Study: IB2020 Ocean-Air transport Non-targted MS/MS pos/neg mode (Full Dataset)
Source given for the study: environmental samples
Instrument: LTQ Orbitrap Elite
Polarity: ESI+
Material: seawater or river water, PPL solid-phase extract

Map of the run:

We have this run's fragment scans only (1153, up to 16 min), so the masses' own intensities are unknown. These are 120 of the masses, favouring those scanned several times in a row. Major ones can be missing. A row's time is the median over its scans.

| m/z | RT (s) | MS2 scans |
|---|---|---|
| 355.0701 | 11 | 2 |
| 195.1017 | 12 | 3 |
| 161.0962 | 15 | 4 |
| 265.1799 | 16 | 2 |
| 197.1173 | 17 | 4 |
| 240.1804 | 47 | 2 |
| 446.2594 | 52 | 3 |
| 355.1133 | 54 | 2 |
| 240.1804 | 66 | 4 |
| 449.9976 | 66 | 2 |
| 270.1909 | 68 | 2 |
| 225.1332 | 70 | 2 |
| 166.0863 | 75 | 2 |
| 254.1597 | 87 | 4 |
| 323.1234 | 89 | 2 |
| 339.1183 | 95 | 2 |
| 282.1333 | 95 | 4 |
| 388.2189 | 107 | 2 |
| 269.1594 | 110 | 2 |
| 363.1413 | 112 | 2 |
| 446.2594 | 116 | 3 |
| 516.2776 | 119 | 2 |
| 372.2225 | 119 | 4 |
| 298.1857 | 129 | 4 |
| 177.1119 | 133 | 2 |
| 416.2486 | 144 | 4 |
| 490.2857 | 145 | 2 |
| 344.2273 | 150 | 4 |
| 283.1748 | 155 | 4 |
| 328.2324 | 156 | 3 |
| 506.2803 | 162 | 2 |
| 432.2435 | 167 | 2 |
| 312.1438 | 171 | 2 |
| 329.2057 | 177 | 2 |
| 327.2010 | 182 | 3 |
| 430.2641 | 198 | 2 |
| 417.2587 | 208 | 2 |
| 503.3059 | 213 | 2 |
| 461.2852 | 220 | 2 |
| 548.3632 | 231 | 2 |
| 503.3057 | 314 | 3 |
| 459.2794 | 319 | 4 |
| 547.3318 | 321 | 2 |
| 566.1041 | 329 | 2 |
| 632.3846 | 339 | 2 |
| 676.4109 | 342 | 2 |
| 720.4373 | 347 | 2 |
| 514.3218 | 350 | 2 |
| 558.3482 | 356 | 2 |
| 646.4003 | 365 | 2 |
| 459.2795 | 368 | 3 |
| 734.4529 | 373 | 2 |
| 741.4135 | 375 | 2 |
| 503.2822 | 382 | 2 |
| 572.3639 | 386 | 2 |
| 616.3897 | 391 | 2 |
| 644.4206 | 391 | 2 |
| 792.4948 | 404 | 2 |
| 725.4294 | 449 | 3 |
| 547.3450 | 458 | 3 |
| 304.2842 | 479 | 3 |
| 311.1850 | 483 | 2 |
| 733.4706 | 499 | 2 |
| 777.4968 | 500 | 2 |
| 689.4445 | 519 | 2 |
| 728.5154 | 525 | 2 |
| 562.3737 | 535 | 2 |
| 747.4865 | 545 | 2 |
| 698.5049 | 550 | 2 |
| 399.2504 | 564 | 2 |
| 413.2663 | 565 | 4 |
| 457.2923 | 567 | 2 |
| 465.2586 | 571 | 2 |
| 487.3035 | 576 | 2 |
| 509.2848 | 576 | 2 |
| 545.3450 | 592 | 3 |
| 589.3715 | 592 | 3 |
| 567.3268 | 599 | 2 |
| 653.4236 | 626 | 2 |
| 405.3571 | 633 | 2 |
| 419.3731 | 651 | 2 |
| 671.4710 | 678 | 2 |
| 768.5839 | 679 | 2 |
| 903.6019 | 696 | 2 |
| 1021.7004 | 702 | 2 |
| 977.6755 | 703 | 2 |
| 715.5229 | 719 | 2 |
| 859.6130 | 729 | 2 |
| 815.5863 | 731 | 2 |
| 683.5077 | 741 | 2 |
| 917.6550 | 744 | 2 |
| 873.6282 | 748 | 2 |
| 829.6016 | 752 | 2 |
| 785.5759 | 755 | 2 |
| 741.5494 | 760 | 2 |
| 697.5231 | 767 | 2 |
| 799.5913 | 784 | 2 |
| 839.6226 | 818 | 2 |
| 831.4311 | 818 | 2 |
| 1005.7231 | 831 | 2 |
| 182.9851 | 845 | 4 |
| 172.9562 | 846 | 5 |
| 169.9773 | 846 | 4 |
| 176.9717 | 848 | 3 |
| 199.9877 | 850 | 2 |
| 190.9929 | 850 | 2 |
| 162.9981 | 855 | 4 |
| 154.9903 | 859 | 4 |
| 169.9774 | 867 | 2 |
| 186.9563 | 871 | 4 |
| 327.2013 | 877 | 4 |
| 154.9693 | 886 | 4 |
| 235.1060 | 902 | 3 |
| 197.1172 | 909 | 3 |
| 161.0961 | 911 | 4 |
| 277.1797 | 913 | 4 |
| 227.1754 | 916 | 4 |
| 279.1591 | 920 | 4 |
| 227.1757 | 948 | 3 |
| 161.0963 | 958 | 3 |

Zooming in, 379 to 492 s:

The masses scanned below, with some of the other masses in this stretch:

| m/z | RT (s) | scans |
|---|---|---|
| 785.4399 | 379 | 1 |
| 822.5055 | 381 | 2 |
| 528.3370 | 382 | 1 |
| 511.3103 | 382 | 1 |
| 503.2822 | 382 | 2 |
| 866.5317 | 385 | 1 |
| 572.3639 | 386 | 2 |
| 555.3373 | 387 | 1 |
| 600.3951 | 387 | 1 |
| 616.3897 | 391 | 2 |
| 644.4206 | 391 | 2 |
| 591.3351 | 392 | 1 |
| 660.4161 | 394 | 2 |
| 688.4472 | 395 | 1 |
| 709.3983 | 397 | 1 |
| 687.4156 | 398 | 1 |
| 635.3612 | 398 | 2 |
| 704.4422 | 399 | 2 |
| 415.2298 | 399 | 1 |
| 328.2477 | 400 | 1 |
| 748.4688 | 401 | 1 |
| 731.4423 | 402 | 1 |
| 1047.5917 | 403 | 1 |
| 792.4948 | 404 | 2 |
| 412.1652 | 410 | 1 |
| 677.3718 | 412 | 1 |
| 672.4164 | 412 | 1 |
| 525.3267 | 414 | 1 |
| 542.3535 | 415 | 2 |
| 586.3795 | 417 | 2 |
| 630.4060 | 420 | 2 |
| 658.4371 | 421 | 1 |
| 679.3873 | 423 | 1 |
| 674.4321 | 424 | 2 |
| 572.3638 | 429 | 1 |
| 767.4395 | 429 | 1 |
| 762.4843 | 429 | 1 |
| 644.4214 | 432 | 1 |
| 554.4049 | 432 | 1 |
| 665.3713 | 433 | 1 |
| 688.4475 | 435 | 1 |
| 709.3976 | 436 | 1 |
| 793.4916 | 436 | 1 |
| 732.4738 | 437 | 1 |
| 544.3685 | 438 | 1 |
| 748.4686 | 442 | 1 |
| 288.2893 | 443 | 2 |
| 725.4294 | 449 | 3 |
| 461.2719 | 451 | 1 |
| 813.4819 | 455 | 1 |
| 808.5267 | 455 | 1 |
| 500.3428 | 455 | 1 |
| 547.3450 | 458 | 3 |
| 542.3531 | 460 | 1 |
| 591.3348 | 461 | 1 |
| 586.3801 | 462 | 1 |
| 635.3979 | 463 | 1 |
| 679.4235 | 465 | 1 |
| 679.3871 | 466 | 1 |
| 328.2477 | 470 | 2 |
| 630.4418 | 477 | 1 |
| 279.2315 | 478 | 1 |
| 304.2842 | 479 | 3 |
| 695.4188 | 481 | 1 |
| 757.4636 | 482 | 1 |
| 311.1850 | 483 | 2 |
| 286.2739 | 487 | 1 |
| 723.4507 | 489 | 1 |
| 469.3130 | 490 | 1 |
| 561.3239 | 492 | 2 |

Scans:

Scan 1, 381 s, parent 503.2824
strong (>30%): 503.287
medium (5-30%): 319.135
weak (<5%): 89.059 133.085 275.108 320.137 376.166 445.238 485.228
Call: Candidate ion formulas, none certain: C23H44NaO10+ 0.61. The first would be C23H44O10 as [M+Na]+. If C23H44NaO10+: assigned product ions: 445.238 C20H38NaO9+, 319.135 C12H24NaO8+, 275.108 C10H20NaO7+, 89.059 C4H9O2+.

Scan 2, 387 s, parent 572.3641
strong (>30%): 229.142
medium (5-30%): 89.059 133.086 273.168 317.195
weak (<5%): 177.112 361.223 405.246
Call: [M+NH4]+ of C26H50O12; best candidate, uncertain: O=C(CCCCCCCCC(=O)OCCOCCOCCOCCO)OCCOCCOCCOCCO.
Peaks:
- 89.059 C4H9O2+
- 229.142 C12H21O4+
- 273.168 C14H25O5+
Chance of each structure for C26H50O12 [M+NH4]+:
- O=C(CCCCCCCCC(=O)OCCOCCOCCOCCO)OCCOCCOCCOCCO 0.67
- something else 0.33

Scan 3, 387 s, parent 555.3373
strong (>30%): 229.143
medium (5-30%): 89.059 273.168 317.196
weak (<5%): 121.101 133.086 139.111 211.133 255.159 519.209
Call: Appears at about the same time as scan 2, and the two masses fit one molecule, C26H50O12, as [M+NH4]+ there and [M+H]+ here. Tentatively O=C(CCCCCCCCC(=O)OCCOCCOCCOCCO)OCCOCCOCCOCCO or a related isomer (C26H50O12, [M+H]+).
Peaks:
- 89.059 C4H9O2+
- 229.143 C12H21O4+
- 273.168 C14H25O5+
Chance of each structure for C26H50O12 [M+H]+:
- O=C(CCCCCCCCC(=O)OCCOCCOCCOCCO)OCCOCCOCCOCCO 0.41
- O=C(O)CCCCCCCCC(=O)OCCOCCOCCOCCOCCOCCOCCOCCO (in silico) 0.08
- something else 0.51

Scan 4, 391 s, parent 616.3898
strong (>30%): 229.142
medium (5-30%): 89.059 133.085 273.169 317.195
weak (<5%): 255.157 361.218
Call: Ion C28H58NO13+, likely [M+NH4]+ of C28H54O13; structure open.
Peaks:
- 89.059 C4H9O2+
- 229.142 C12H21O4+
- 273.169 C14H25O5+
- 317.195 C16H29O6+
Chance of each structure for C28H54O13 [M+NH4]+:
- O=C(CCCCCCCCC(=O)OCCOCCOCCOCCOCCO)OCCOCCOCCOCCO (in silico) 0.09
- O=C(O)CCCCCCCCC(=O)OCCOCCOCCOCCOCCOCCOCCOCCOCCO (in silico) 0.07
- something else 0.84

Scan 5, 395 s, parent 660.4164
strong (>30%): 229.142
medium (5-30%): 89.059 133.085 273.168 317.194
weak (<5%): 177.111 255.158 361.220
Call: Ion C30H62NO14+, likely [M+NH4]+ of C30H58O14; structure open.
Peaks:
- 89.059 C4H9O2+
- 229.142 C12H21O4+
- 273.168 C14H25O5+
- 317.194 C16H29O6+
Chance of each structure for C30H58O14 [M+NH4]+:
- O=C(CCCCCCCCC(=O)OCCOCCOCCOCCOCCO)OCCOCCOCCOCCOCCO (in silico) 0.11
- O=C(O)CCCCCCCCC(=O)OCCOCCOCCOCCOCCOCCOCCOCCOCCOCCO (in silico) 0.05
- something else 0.84

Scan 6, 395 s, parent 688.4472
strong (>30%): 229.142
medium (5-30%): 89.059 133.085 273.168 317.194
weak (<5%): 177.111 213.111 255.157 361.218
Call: Ion C32H66NO14+, likely [M+NH4]+ of C32H62O14; structure open. Likely class: Fatty Acyls.
Peaks:
- 89.059 C4H9O2+
- 229.142 C12H21O4+
- 273.168 C14H25O5+
- 317.194 C16H29O6+

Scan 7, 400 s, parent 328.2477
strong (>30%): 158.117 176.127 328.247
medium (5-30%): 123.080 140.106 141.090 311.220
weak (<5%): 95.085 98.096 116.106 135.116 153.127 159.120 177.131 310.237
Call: [M+H]+ of C18H33NO4; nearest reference CC(C)CC1NC(=O)CCCCCCCC(C)OC(=O)CC1O, or a close isomer.
Peaks:
- 116.106 C6H14NO+
- 123.080 C8H11O+
- 135.116 C10H15+
- 140.106 C8H14NO+
- 158.117 C8H16NO2+
- 176.127 C8H18NO3+
- 310.237 C18H32NO3+ loss of H2O
- 328.247 precursor

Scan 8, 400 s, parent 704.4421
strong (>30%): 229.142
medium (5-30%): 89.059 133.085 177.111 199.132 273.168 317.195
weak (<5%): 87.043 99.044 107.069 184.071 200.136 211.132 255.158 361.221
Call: Ion C32H66NO15+, likely [M+NH4]+ of C32H62O15; structure open.
Peaks:
- 89.059 C4H9O2+
- 177.111 C8H17O4+
- 199.132 C11H19O3+
- 229.142 C12H21O4+
- 255.158 C14H23O4+
- 273.168 C14H25O5+
- 317.195 C16H29O6+
Chance of each structure for C32H62O15 [M+NH4]+:
- O=C(O)CCCCCCCCC(=O)OCCOCCOCCOCCOCCOCCOCCOCCOCCOCCOCCO (in silico) 0.12
- O=C(CCCCCCCCC(=O)OCCOCCOCCOCCOCCOCCO)OCCOCCOCCOCCOCCO (in silico) 0.04
- something else 0.84

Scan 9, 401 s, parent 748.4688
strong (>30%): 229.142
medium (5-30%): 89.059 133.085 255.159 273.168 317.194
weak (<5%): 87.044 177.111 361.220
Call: Ion C34H70NO16+, likely [M+NH4]+ of C34H66O16; structure open.
Peaks:
- 89.059 C4H9O2+
- 229.142 C12H21O4+
- 255.159 C14H23O4+
- 273.168 C14H25O5+
- 317.194 C16H29O6+
Chance of each structure for C34H66O16 [M+NH4]+:
- O=C(O)CCCCCCCCC(=O)OCCOCCOCCOCCOCCOCCOCCOCCOCCOCCOCCOCCO (in silico) 0.09
- O=C(CCCCCCCCC(=O)OCCOCCOCCOCCOCCOCCO)OCCOCCOCCOCCOCCOCCO (in silico) 0.07
- something else 0.84

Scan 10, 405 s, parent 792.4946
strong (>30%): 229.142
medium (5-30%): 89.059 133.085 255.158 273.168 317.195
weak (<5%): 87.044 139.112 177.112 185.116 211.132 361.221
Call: Ion C36H74NO17+, likely [M+NH4]+ of C36H70O17; structure open.
Peaks:
- 89.059 C4H9O2+
- 229.142 C12H21O4+
- 255.158 C14H23O4+
- 273.168 C14H25O5+
- 317.195 C16H29O6+

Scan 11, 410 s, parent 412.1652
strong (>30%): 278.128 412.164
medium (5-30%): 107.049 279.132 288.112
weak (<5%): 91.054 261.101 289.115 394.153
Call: Coelenteramide, C25H21N3O3, [M+H]+, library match (level 2). SMILES C(C(=O)Nc1ncc(-c2ccc(O)cc2)nc1Cc1ccccc1)c1ccc(O)cc1. Belongs to Benzene and substituted derivatives.
Peaks:
- 91.054 C7H7+ benzyl/tropylium
- 107.049 C7H7O+ hydroxybenzyl
- 261.101 C17H13N2O+ from *c1ncc(-c2ccc(O)cc2)nc1Cc1ccccc1
- 278.128 C17H16N3O+ from *Nc1ncc(-c2ccc(O)cc2)nc1Cc1ccccc1
- 288.112 C18H14N3O+
- 394.153 C25H20N3O2+ loss of H2O
- 412.164 precursor

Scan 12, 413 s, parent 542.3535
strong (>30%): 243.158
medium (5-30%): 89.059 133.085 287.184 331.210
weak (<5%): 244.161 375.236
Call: Ion C25H52NO11+, likely [M+NH4]+ of C25H48O11; structure open.
Peaks:
- 89.059 C4H9O2+
- 243.158 C13H23O4+
- 287.184 C15H27O5+
Chance of each structure for C25H48O11 [M+NH4]+:
- O=C(O)CCCCCCCCCC(=O)OCCOCCOCCOCCOCCOCCOCCO (in silico) 0.16
- something else 0.84

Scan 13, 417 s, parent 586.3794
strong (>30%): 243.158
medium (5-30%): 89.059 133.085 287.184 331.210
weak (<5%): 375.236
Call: Ion C27H56NO12+, likely [M+NH4]+ of C27H52O12; structure open.
Peaks:
- 89.059 C4H9O2+
- 243.158 C13H23O4+
- 287.184 C15H27O5+
Chance of each structure for C27H52O12 [M+NH4]+:
- O=C(CCCCCCCCCC(=O)OCCOCCOCCOCCO)OCCOCCOCCOCCO (in silico) 0.15
- something else 0.85

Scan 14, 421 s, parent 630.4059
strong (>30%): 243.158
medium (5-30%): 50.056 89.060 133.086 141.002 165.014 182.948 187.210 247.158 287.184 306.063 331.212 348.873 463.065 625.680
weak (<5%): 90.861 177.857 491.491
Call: Ion C29H60NO13+, likely [M+NH4]+ of C29H56O13; structure open. This scan alone may not settle the call.
Peaks:
- 89.060 C4H9O2+
- 243.158 C13H23O4+
- 287.184 C15H27O5+
Chance of each structure for C29H56O13 [M+NH4]+:
- O=C(O)CCCCCCCCCC(=O)OCCOCCOCCOCCOCCOCCOCCOCCOCCO (in silico) 0.11
- something else 0.89

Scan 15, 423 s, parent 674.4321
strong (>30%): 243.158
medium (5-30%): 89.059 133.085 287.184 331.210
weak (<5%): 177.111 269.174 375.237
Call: Ion C31H64NO14+, likely [M+NH4]+ of C31H60O14; structure open.
Peaks:
- 89.059 C4H9O2+
- 243.158 C13H23O4+
- 287.184 C15H27O5+
- 331.210 C17H31O6+
Chance of each structure for C31H60O14 [M+NH4]+:
- O=C(O)CCCCCCCCCC(=O)OCCOCCOCCOCCOCCOCCOCCOCCOCCOCCO (in silico) 0.09
- O=C(CCCCCCCCCC(=O)OCCOCCOCCOCCOCCOCCO)OCCOCCOCCOCCO (in silico) 0.03
- something else 0.88

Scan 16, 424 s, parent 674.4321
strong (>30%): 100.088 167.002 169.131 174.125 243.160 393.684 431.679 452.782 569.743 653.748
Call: Ion formula C31H64NO14+; adduct and structure open. This scan alone may not settle the call.

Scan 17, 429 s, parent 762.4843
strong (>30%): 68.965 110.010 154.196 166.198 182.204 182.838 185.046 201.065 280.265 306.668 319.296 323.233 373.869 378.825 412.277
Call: Ion formula C35H72NO16+; adduct and structure open. This scan alone may not settle the call.

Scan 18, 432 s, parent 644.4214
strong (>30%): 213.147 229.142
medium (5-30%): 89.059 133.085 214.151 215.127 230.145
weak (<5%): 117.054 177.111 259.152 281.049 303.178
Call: Ion C30H62NO13+, likely [M+NH4]+ of C30H58O13; structure open.
Peaks:
- 89.059 C4H9O2+
- 213.147 C12H21O3+
- 215.127 C11H19O4+
- 229.142 C12H21O4+

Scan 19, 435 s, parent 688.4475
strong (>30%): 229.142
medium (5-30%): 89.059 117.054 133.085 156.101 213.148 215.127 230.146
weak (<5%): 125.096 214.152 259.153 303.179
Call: Ion C32H66NO14+, likely [M+NH4]+ of C32H62O14; structure open.
Peaks:
- 89.059 C4H9O2+
- 117.054 C5H9O3+
- 156.101 C8H14NO2+
- 213.148 C12H21O3+
- 215.127 C11H19O4+
- 229.142 C12H21O4+

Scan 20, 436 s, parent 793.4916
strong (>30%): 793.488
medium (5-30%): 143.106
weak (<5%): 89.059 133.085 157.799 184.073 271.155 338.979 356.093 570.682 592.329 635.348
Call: Low-mass fragments fit 143.106 C8H15O2+, 89.059 C4H9O2+.

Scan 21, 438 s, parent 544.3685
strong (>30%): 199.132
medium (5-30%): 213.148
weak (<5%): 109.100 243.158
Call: Ion C25H54NO11+; neutral C25H50O11, RDBE 1; structure open.
Peaks:
- 199.132 C11H19O3+
- 213.148 C12H21O3+

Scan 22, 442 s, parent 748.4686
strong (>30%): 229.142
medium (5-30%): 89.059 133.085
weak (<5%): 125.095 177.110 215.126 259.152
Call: Ion C34H70NO16+, likely [M+NH4]+ of C34H66O16; structure open.
Peaks:
- 89.059 C4H9O2+
- 229.142 C12H21O4+
Chance of each structure for C34H66O16 [M+NH4]+:
- COC(=O)CCCCCCCC(=O)OCCOCCOCCOCCOCCOCCOCCOCCOCCOCCOCCOCCO (in silico) 0.09
- O=C(O)CCCCCCCCC(=O)OCCOCCOCCOCCOCCOCCOCCOCCOCCOCCOCCOCCO (in silico) 0.03
- something else 0.88

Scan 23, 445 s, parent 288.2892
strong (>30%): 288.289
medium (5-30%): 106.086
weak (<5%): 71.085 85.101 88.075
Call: Ion formula C17H38NO2+; adduct and structure open.
Peaks:
- 71.085 C5H11+
- 85.101 C6H13+
- 288.289 precursor

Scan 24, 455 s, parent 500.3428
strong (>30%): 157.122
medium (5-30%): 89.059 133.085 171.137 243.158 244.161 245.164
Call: Best ion formula, uncertain: C23H50NO10+. Another ion of the same compound would help confirm this.
Peaks:
- 89.059 C4H9O2+
- 157.122 C9H17O2+
- 171.137 C10H19O2+
- 243.158 C13H23O4+

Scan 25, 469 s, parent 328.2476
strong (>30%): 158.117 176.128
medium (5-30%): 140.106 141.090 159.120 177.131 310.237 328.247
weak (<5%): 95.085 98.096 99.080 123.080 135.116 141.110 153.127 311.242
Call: C18H33NO4, [M+H]+, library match (level 2). SMILES CC(C)CC1NC(=O)CCCCCCCC(C)OC(=O)CC1O.
Peaks:
- 123.080 C8H11O+
- 135.116 C10H15+
- 140.106 C8H14NO+
- 158.117 C8H16NO2+
- 176.128 C8H18NO3+
- 310.237 C18H32NO3+ loss of H2O
- 328.247 precursor

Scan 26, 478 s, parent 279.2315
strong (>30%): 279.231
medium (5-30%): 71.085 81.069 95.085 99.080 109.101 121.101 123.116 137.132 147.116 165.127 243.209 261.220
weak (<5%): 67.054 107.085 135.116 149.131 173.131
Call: Ion formula C18H31O2+; adduct and structure open. Likely class: Fatty Acyls.
Peaks:
- 67.054 C5H7+
- 71.085 C5H11+
- 81.069 C6H9+
- 95.085 C7H11+
- 99.080 C6H11O+
- 107.085 C8H11+
- 109.101 C8H13+
- 121.101 C9H13+
- 123.116 C9H15+
- 135.116 C10H15+
- 137.132 C10H17+
- 147.116 C11H15+
- 149.131 C11H17+
- 165.127 C11H17O+
- 243.209 C18H27+ loss of 2 H2O
- 261.220 C18H29O+ loss of H2O
- 279.231 precursor

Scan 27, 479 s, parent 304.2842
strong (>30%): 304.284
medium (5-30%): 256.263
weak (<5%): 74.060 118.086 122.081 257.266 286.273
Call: Tentatively N,N-bis(2-hydroxyethyl)tridecan-1-amine oxide, CCCCCCCCCCCCC[N+]([O-])(CCO)CCO or a related isomer (C17H37NO3, [M+H]+). Likely class: Organonitrogen compounds.
Peaks:
- 74.060 C3H8NO+
- 118.086 C5H12NO2+
- 122.081 C4H12NO3+
- 256.263 C16H34NO+ loss of CH4O2
- 286.273 C17H36NO2+ loss of H2O
- 304.284 precursor

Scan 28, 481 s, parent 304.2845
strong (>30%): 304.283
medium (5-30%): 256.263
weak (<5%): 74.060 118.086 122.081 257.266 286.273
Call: Tentatively N,N-bis(2-hydroxyethyl)tridecan-1-amine oxide, CCCCCCCCCCCCC[N+]([O-])(CCO)CCO or a related isomer (C17H37NO3, [M+H]+). Likely class: Organonitrogen compounds.
Peaks:
- 74.060 C3H8NO+
- 118.086 C5H12NO2+
- 122.081 C4H12NO3+
- 256.263 C16H34NO+ loss of CH4O2
- 286.273 C17H36NO2+ loss of H2O
- 304.283 precursor

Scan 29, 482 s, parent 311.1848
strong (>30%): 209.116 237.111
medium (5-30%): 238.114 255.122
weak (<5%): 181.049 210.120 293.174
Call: Best ion formula, uncertain: C17H27O5+.
Peaks:
- 209.116 C12H17O3+
- 237.111 C13H17O4+ loss of C4H10O
- 255.122 C13H19O5+ loss of C4H8

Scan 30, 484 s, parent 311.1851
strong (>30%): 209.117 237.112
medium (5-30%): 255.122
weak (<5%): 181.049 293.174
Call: Ion C17H27O5+, likely [M+H]+ of C17H26O5; structure open.
Peaks:
- 209.117 C12H17O3+
- 237.112 C13H17O4+ loss of C4H10O
- 255.122 C13H19O5+ loss of C4H8

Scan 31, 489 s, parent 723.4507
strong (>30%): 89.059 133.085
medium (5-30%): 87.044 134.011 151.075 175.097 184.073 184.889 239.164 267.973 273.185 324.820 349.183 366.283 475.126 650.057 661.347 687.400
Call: Low-mass fragments fit 151.075 C9H11O2+, 89.059 C4H9O2+, 87.044 C4H7O2+. Commonly read as 89.059 (polyethylene glycol unit), though other structures fit.

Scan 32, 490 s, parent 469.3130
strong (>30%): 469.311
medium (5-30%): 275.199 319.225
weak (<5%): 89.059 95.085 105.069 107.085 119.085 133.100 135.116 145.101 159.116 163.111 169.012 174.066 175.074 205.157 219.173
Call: Low-mass fragments fit 163.111 C11H15O+, 159.116 C12H15+, 135.116 C10H15+, 119.085 C9H11+, 107.085 C8H11+, 105.069 C8H9+, 95.085 C7H11+, 89.059 C4H9O2+.

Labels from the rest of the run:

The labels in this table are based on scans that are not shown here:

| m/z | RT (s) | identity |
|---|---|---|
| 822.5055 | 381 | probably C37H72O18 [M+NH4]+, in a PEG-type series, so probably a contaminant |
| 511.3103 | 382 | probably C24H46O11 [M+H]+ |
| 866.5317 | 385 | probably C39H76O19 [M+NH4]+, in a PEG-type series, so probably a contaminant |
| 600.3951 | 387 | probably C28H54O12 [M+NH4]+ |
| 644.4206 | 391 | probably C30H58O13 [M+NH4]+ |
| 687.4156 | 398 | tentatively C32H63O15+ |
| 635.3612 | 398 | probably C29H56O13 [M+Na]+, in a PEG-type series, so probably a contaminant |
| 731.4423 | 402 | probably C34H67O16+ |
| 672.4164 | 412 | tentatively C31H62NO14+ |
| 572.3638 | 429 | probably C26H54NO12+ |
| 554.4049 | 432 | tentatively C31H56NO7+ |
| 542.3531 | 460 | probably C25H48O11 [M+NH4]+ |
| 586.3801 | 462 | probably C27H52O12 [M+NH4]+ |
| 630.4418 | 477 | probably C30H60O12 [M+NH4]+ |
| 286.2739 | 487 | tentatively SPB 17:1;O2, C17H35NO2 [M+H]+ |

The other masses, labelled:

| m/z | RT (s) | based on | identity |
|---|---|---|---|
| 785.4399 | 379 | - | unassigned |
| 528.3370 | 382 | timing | probably [M+NH4]+ of the molecule that gives 511.3103 (C24H46O11) |
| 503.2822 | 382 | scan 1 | unassigned |
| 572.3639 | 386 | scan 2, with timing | probably [M+NH4]+ of the molecule that gives 555.3373 (tentatively O=C(CCCCCCCCC(=O)OCCOCCOCCOCCO)OCCOCCOCCOCCO or an isomer), usually a lab contaminant |
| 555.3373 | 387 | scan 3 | tentatively O=C(CCCCCCCCC(=O)OCCOCCOCCOCCO)OCCOCCOCCOCCO or an isomer, C26H50O12 [M+H]+, usually a lab contaminant |
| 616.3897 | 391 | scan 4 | probably C28H54O13 [M+NH4]+, in a PEG-type series, so probably a contaminant |
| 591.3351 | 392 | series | likely a PEG-type polymer or detergent, one of a series 44.026 Da apart in neutral mass |
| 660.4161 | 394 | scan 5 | probably C30H58O14 [M+NH4]+, in a PEG-type series, so probably a contaminant |
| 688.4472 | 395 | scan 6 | probably C32H62O14 [M+NH4]+ |
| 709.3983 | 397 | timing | probably [M+Na]+ of the molecule that gives 704.4422 (C32H62O15), in a PEG-type series, so probably a contaminant |
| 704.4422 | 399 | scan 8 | probably C32H62O15 [M+NH4]+, in a PEG-type series, so probably a contaminant |
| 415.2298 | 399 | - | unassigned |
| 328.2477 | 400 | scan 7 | tentatively CC(C)CC1NC(=O)CCCCCCCC(C)OC(=O)CC1O or an isomer, C18H33NO4 [M+H]+ |
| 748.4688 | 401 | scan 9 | probably C34H66O16 [M+NH4]+, in a PEG-type series, so probably a contaminant |
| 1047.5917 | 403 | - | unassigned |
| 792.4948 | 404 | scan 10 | probably C36H70O17 [M+NH4]+, in a PEG-type series, so probably a contaminant |
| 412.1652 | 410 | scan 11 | putatively Coelenteramide, C25H21N3O3 [M+H]+ |
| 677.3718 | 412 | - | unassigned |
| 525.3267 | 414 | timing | probably [M+H]+ of the molecule that gives 542.3535 (C25H48O11), in a PEG-type series, so probably a contaminant |
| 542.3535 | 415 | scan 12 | probably C25H48O11 [M+NH4]+, in a PEG-type series, so probably a contaminant |
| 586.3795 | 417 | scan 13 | probably C27H52O12 [M+NH4]+, in a PEG-type series, so probably a contaminant |
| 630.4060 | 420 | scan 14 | probably C29H56O13 [M+NH4]+, in a PEG-type series, so probably a contaminant |
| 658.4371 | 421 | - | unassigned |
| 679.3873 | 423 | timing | probably [M+Na]+ of the molecule that gives 674.4321 (C31H60O14), in a PEG-type series, so probably a contaminant |
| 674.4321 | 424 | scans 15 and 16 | probably C31H60O14 [M+NH4]+, in a PEG-type series, so probably a contaminant |
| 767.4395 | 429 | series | likely a PEG-type polymer or detergent, one of a series 44.026 Da apart in neutral mass |
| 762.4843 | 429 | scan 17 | probably C35H72NO16+, in a PEG-type series, so probably a contaminant |
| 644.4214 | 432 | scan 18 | probably C30H58O13 [M+NH4]+ |
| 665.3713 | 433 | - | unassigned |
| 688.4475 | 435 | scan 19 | probably C32H62O14 [M+NH4]+ |
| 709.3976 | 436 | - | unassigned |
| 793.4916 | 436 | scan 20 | unassigned |
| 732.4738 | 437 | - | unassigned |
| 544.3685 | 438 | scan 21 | C25H54NO11+ |
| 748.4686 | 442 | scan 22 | probably C34H66O16 [M+NH4]+ |
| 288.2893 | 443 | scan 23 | C17H38NO2+ |
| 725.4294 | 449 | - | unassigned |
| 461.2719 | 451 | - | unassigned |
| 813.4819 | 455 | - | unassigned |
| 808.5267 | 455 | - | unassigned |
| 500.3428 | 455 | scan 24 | tentatively C23H50NO10+ |
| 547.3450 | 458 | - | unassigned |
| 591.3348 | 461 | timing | probably [M+Na]+ of the molecule that gives 586.3801 (C27H52O12) |
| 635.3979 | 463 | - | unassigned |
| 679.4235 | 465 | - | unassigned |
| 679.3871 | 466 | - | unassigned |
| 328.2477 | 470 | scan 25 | putatively CC(C)CC1NC(=O)CCCCCCCC(C)OC(=O)CC1O, C18H33NO4 [M+H]+ |
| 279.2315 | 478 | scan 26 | C18H31O2+ |
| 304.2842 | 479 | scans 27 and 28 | tentatively N,N-bis(2-hydroxyethyl)tridecan-1-amine oxide or an isomer, C17H37NO3 [M+H]+, usually a lab contaminant |
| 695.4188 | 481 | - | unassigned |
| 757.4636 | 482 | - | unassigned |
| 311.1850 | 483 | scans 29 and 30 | probably C17H26O5 [M+H]+ |
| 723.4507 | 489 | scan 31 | unassigned |
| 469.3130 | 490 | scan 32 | unassigned |
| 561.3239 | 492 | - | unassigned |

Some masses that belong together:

- At 382 s, 2 masses probably come from one molecule, C24H46O11: 511.3103 [M+H]+ and 528.3370 [M+NH4]+.
- At 387 s, 2 masses probably come from one molecule, tentatively O=C(CCCCCCCCC(=O)OCCOCCOCCOCCO)OCCOCCOCCOCCO or an isomer (C26H50O12), usually a lab contaminant: 555.3373 [M+H]+ and 572.3639 [M+NH4]+.
- At 399 s, 2 masses probably come from one molecule, C32H62O15, in a PEG-type series, so probably a contaminant: 704.4422 [M+NH4]+ and 709.3983 [M+Na]+.
- At 415 s, 2 masses probably come from one molecule, C25H48O11, in a PEG-type series, so probably a contaminant: 542.3535 [M+NH4]+ and 525.3267 [M+H]+.
- At 424 s, 2 masses probably come from one molecule, C31H60O14, in a PEG-type series, so probably a contaminant: 674.4321 [M+NH4]+ and 679.3873 [M+Na]+.
- At 462 s, 2 masses probably come from one molecule, C27H52O12: 586.3801 [M+NH4]+ and 591.3348 [M+Na]+.